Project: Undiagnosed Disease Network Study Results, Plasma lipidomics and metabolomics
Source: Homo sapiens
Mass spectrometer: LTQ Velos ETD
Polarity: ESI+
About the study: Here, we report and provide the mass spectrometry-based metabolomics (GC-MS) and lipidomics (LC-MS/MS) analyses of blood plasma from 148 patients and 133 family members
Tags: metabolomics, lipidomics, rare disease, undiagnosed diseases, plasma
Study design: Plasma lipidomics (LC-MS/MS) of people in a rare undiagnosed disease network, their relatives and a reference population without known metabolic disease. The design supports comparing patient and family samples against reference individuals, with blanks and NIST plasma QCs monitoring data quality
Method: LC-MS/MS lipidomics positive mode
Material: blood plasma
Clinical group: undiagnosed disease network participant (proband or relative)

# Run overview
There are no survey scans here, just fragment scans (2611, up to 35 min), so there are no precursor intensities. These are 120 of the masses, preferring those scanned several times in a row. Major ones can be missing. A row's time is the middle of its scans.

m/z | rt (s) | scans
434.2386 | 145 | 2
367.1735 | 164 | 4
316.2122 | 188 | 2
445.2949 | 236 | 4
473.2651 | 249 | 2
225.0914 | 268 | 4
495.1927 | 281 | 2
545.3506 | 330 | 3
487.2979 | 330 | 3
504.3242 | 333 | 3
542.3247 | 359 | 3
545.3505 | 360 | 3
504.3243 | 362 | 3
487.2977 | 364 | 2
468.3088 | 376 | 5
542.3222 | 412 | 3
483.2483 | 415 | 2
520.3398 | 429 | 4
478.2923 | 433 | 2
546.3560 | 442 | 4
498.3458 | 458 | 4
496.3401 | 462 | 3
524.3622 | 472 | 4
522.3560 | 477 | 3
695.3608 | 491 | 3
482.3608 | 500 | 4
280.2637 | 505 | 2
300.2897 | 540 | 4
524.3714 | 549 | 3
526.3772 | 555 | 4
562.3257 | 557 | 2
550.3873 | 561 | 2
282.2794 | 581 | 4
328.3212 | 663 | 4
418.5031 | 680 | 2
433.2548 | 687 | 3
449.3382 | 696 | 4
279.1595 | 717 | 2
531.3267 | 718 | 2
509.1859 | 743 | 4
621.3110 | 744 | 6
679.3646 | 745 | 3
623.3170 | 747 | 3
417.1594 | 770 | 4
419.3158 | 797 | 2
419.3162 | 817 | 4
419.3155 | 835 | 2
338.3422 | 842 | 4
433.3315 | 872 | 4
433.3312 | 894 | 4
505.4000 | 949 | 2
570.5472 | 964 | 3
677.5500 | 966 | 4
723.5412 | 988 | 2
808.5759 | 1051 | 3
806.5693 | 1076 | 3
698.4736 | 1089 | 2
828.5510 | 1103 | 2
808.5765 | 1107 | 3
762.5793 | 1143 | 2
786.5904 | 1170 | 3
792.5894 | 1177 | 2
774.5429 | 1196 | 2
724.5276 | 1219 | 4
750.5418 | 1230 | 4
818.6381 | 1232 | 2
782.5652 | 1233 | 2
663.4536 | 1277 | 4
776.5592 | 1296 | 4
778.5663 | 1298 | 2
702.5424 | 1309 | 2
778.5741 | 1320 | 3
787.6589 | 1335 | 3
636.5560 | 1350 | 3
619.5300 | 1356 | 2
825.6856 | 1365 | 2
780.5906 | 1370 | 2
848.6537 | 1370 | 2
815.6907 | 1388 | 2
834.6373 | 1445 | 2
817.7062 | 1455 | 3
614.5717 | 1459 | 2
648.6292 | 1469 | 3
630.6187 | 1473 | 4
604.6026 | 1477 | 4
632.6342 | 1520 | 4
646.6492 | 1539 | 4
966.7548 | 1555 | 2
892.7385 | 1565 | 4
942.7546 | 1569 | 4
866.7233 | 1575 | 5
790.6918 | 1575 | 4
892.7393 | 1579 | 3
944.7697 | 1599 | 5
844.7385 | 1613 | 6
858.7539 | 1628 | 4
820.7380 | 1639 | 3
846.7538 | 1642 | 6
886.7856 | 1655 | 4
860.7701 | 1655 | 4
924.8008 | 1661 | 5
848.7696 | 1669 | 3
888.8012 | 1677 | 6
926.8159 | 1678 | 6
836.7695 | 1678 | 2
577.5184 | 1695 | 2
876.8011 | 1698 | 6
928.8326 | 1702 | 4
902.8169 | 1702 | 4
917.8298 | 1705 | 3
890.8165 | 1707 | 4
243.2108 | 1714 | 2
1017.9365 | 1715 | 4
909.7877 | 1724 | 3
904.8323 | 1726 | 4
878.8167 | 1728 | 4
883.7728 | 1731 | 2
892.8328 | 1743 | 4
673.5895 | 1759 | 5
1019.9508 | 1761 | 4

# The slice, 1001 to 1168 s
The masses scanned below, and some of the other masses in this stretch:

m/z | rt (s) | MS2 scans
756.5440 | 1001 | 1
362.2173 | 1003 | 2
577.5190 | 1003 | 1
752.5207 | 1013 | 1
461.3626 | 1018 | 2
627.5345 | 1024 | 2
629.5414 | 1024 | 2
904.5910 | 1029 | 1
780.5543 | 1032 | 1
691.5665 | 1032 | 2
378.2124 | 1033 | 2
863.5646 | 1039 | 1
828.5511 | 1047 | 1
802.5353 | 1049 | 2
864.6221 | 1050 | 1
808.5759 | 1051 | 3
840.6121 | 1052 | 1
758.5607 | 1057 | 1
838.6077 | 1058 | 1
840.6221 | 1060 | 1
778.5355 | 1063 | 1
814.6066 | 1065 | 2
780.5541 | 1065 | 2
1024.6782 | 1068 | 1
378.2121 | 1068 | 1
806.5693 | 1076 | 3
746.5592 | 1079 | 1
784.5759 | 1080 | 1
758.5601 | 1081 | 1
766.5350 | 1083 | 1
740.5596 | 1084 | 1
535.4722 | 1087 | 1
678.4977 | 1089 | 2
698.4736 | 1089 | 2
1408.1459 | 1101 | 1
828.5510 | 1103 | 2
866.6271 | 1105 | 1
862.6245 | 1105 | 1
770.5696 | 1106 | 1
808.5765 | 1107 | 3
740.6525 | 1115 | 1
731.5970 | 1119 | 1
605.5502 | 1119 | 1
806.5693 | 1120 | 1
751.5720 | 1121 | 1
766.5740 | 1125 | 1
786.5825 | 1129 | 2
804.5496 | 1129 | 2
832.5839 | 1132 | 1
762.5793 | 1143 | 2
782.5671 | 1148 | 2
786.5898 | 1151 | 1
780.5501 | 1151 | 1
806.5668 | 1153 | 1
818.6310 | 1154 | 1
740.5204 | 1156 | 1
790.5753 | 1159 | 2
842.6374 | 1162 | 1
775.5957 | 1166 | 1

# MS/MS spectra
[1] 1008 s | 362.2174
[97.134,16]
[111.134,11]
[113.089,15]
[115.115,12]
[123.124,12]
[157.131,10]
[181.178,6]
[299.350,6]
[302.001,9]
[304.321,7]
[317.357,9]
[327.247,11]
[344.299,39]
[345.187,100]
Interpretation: The ion is C17H32NO7+. A better scan would help confirm this.

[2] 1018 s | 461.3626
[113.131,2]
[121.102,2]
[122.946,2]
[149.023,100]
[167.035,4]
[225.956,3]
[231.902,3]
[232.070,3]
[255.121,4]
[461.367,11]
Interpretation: C29H49O4+; most likely C29H48O4 as [M+H]+. No structure assigned. (p = 0.90).
Chance of each structure for C29H48O4 [M+H]+: 1-O-decyl 2-O-undecyl benzene-1,2-dicarboxylate, CCCCCCCCCCCOC(=O)c1ccccc1C(=O)OCCCCCCCCCC 0.16; 2-henicosoxycarbonylbenzoic acid, CCCCCCCCCCCCCCCCCCCCCOC(=O)c1ccccc1C(=O)O 0.10; 2-O-heptan-2-yl 1-O-tetradecyl benzene-1,2-dicarboxylate, CCCCCCCCCCCCCCOC(=O)c1ccccc1C(=O)OC(C)CCCCC 0.03; other 0.71
Peaks: 461.367 = precursor; 149.023 = C8H5O3+

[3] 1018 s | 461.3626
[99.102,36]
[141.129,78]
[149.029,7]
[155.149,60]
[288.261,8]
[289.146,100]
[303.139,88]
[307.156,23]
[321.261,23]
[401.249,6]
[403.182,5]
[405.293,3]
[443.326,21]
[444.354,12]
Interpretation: The ion is C29H49O4+. A better scan would help confirm this. Some main peaks are unassigned, so the spectrum may be mixed.

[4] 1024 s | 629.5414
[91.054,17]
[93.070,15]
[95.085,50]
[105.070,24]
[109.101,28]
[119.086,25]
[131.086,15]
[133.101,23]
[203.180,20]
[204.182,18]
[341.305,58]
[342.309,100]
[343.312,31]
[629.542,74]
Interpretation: Tentative composition C41H71O4+. (p = 0.84) Likely class: Glycerolipids. What was isolated is the M+2 isotope of that ion.

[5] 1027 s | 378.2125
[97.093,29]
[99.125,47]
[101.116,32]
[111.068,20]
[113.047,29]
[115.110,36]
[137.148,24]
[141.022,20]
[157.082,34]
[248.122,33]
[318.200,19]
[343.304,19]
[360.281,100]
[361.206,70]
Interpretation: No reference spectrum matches. No formula scored well.

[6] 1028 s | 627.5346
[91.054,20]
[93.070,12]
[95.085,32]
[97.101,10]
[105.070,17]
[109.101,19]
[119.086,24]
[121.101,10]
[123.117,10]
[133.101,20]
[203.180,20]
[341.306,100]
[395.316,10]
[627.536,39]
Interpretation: Tentative composition C41H71O4+.
Peaks: 627.536 = precursor; 395.316 = C24H43O4+; 341.306 = C21H41O3+; 203.180 = C15H23+; 133.101 = C10H13+; 123.117 = C9H15+; 121.101 = C9H13+; 119.086 = C9H11+; 109.101 = C8H13+; 105.070 = C8H9+; 97.101 = C7H13+; 95.085 = C7H11+; 93.070 = C7H9+; 91.054 = C7H7+

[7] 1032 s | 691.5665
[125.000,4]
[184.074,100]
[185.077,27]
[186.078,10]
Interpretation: Likely inorganic or metal-containing ion. A better scan would help confirm this. (p = 0.70)

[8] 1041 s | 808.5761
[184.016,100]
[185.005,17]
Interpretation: Tentatively the lipid PC 38:6 (C46H80NO8P, [M+H]+). What was isolated is the M+2 isotope of that ion. (p = 0.59)

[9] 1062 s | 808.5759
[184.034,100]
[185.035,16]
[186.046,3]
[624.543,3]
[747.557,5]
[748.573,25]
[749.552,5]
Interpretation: Tentative composition C46H81NO8P+. What was isolated is the M+2 isotope of that ion.

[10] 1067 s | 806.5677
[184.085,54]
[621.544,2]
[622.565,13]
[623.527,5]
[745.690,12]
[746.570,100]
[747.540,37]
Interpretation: Tentative composition C46H81NO8P+.

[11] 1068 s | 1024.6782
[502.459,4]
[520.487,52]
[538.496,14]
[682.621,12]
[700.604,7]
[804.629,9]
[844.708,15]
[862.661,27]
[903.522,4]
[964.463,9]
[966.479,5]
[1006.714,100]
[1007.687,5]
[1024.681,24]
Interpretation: Tentative composition C52H98NO18+. A better scan would help confirm this. Some main peaks are unassigned, so the spectrum may be mixed.

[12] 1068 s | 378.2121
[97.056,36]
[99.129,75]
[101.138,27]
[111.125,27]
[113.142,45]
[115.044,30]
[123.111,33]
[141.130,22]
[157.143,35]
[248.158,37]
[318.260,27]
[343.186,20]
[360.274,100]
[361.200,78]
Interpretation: Tentative composition C17H32NO8+. A better scan would help confirm this.

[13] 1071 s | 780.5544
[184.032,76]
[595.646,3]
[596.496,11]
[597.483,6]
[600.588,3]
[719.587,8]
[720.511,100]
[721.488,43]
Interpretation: Likely the lipid PC 36:5 (C44H78NO8P, [M+H]+). (p = 0.81).
Peaks: 720.511 = C42H73O7P+•

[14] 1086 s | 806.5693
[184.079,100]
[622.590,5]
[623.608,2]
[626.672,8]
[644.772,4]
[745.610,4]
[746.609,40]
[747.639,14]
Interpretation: Tentative composition C46H81NO8P+. A better scan would help confirm this. Some main peaks are unassigned, so the spectrum may be mixed.

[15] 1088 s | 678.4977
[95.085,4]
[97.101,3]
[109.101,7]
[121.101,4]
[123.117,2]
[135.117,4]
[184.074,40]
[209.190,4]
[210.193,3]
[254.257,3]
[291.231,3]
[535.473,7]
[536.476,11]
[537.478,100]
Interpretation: Tentative composition C36H71NO8P+. What was isolated is the M+2 isotope of that ion. (p = 0.68)

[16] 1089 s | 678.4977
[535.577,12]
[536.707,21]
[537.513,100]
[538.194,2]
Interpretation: Likely inorganic or metal-containing ion. A better scan would help confirm this. (p = 0.66)

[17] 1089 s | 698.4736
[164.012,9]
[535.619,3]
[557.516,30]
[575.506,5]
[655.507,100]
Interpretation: The ion is C36H70NNaO8P+. A better scan would help confirm this. Some main peaks are unassigned, so the spectrum may be mixed.

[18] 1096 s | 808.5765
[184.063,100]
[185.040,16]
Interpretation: Tentative composition C46H81NO8P+. What was isolated is the M+2 isotope of that ion.

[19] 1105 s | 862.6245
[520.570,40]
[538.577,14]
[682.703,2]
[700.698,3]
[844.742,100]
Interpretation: The ion is C46H88NO13+. A better scan would help confirm this. Some main peaks are unassigned, so the spectrum may be mixed.

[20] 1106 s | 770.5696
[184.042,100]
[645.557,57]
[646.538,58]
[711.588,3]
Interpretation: Tentative composition C43H81NO8P+.

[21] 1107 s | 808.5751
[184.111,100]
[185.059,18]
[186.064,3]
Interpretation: Tentative composition C46H81NO8P+. What was isolated is the M+2 isotope of that ion.

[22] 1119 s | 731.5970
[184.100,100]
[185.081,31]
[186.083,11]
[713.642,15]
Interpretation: Tentatively the lipid SM 36:2;O2 (C41H81N2O6P, [M+H]+). What was isolated is the M+2 isotope of that ion. (p = 0.60)

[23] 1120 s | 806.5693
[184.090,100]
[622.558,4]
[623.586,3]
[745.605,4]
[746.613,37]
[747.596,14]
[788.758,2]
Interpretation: The ion is C46H81NO8P+. A better scan would help confirm this.

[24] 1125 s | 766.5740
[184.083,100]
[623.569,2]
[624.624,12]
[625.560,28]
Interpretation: Tentative composition C44H81NO7P+.

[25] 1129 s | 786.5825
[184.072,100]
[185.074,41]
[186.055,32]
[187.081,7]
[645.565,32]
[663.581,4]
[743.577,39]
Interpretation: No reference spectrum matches. No formula scored well. Mass differences fit HNCO to 743.577, C2H8NO4P to 645.565.

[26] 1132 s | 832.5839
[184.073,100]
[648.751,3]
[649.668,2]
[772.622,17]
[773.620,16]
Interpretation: PC 40:7, C48H82NO8P, [M+H]+; phosphatidylcholine by its class-specific fragments.
Peaks: 184.073 = C5H15NO4P+

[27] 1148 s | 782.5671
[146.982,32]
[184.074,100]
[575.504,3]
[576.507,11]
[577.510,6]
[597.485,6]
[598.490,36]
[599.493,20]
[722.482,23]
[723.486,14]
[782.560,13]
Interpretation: Tentative composition C42H82NNaO8P+. (p = 0.64).
Peaks: 782.560 = precursor; 146.982 = C2H5NaO4P+

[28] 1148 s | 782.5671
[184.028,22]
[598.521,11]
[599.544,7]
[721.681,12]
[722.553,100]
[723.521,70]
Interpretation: Tentative composition C44H81NO8P+. A better scan would help confirm this.

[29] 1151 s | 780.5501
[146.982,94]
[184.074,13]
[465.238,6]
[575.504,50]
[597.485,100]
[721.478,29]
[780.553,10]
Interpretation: C42H80NNaO8P+; most likely C42H80NO8P as [M+Na]+. No structure assigned. (p = 0.83).
Peaks: 780.553 = precursor; 721.478 = C39H71NaO8P+; 465.238 = C23H39NaO6P+; 146.982 = C2H5NaO4P+

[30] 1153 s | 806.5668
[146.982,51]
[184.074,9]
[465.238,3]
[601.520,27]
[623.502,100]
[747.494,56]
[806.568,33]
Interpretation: Likely the lipid PC 36:3 (C44H82NO8P, [M+Na]+). (p = 0.84).
Peaks: 806.568 = precursor; 747.494 = C41H73NaO8P+; 146.982 = C2H5NaO4P+

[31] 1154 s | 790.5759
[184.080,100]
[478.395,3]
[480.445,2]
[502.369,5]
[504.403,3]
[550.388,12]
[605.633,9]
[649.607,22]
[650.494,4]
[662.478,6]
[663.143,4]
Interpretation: Tentative composition C46H81NO7P+.

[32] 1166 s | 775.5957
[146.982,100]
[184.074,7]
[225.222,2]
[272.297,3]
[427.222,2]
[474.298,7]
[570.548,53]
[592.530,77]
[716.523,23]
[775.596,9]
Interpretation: Tentative composition C42H84N2O8P+. A better scan would help confirm this. (p = 0.76).
Peaks: 775.596 = precursor; 716.523 = C39H75NO8P+; 592.530 = C37H70NO4+; 474.298 = C24H45NO6P+; 184.074 = C5H15NO4P+

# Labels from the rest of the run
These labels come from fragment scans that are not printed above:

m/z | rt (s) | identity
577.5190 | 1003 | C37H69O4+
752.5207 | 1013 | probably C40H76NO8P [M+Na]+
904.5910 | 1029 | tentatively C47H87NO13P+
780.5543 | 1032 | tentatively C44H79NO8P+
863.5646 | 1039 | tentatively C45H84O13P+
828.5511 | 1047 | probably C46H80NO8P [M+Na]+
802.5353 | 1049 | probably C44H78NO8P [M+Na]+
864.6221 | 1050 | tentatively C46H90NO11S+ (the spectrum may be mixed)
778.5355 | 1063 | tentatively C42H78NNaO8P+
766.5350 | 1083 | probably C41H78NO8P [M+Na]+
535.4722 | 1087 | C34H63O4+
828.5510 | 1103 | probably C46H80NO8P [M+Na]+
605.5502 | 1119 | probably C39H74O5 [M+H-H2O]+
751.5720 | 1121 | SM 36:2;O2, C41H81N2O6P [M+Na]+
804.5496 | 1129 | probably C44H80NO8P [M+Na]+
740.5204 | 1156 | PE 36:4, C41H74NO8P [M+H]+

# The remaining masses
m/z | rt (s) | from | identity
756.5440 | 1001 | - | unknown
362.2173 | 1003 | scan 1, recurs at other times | probably C17H32NO7+ (perhaps background, or a peak's tail)
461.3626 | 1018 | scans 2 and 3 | probably C29H48O4 [M+H]+
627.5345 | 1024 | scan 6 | tentatively C41H71O4+
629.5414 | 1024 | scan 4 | perhaps an isotope peak of C41H71O4+
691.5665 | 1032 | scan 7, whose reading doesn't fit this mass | unknown
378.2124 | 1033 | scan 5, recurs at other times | unknown (perhaps background, or a peak's tail)
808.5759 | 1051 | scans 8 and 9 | perhaps an isotope peak of C46H81NO8P+
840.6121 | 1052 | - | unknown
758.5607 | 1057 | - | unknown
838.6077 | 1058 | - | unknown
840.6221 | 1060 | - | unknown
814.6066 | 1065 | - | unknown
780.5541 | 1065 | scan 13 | likely PC 36:5, C44H78NO8P [M+H]+
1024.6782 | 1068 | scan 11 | tentatively C52H98NO18+ (the spectrum may be mixed)
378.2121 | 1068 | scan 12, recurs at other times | tentatively C17H32NO8+ (perhaps background, or a peak's tail)
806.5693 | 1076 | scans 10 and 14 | tentatively C46H81NO8P+
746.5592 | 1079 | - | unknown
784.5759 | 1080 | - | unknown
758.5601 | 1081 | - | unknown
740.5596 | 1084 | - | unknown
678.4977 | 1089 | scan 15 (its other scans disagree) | perhaps an isotope peak of C36H71NO8P+
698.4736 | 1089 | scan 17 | probably C36H70NNaO8P+ (the spectrum may be mixed)
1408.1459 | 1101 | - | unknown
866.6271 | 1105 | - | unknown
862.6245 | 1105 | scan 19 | probably C46H88NO13+ (the spectrum may be mixed)
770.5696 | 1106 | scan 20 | tentatively C43H81NO8P+
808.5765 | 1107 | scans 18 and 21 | perhaps an isotope peak of C46H81NO8P+
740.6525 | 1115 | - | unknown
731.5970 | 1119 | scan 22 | perhaps an isotope peak of C41H82N2O6P+
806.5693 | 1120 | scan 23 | probably C46H81NO8P+
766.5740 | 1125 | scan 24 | tentatively C44H81NO7P+
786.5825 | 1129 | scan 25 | unknown
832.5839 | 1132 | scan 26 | PC 40:7, C48H82NO8P [M+H]+
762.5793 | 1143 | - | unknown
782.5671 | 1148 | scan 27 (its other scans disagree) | tentatively C42H82NNaO8P+
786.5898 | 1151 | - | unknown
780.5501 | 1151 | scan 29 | probably C42H80NO8P [M+Na]+
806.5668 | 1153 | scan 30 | likely PC 36:3, C44H82NO8P [M+Na]+
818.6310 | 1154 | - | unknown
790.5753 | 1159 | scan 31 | tentatively C46H81NO7P+
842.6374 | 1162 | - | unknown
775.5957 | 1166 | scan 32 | tentatively C42H84N2O8P+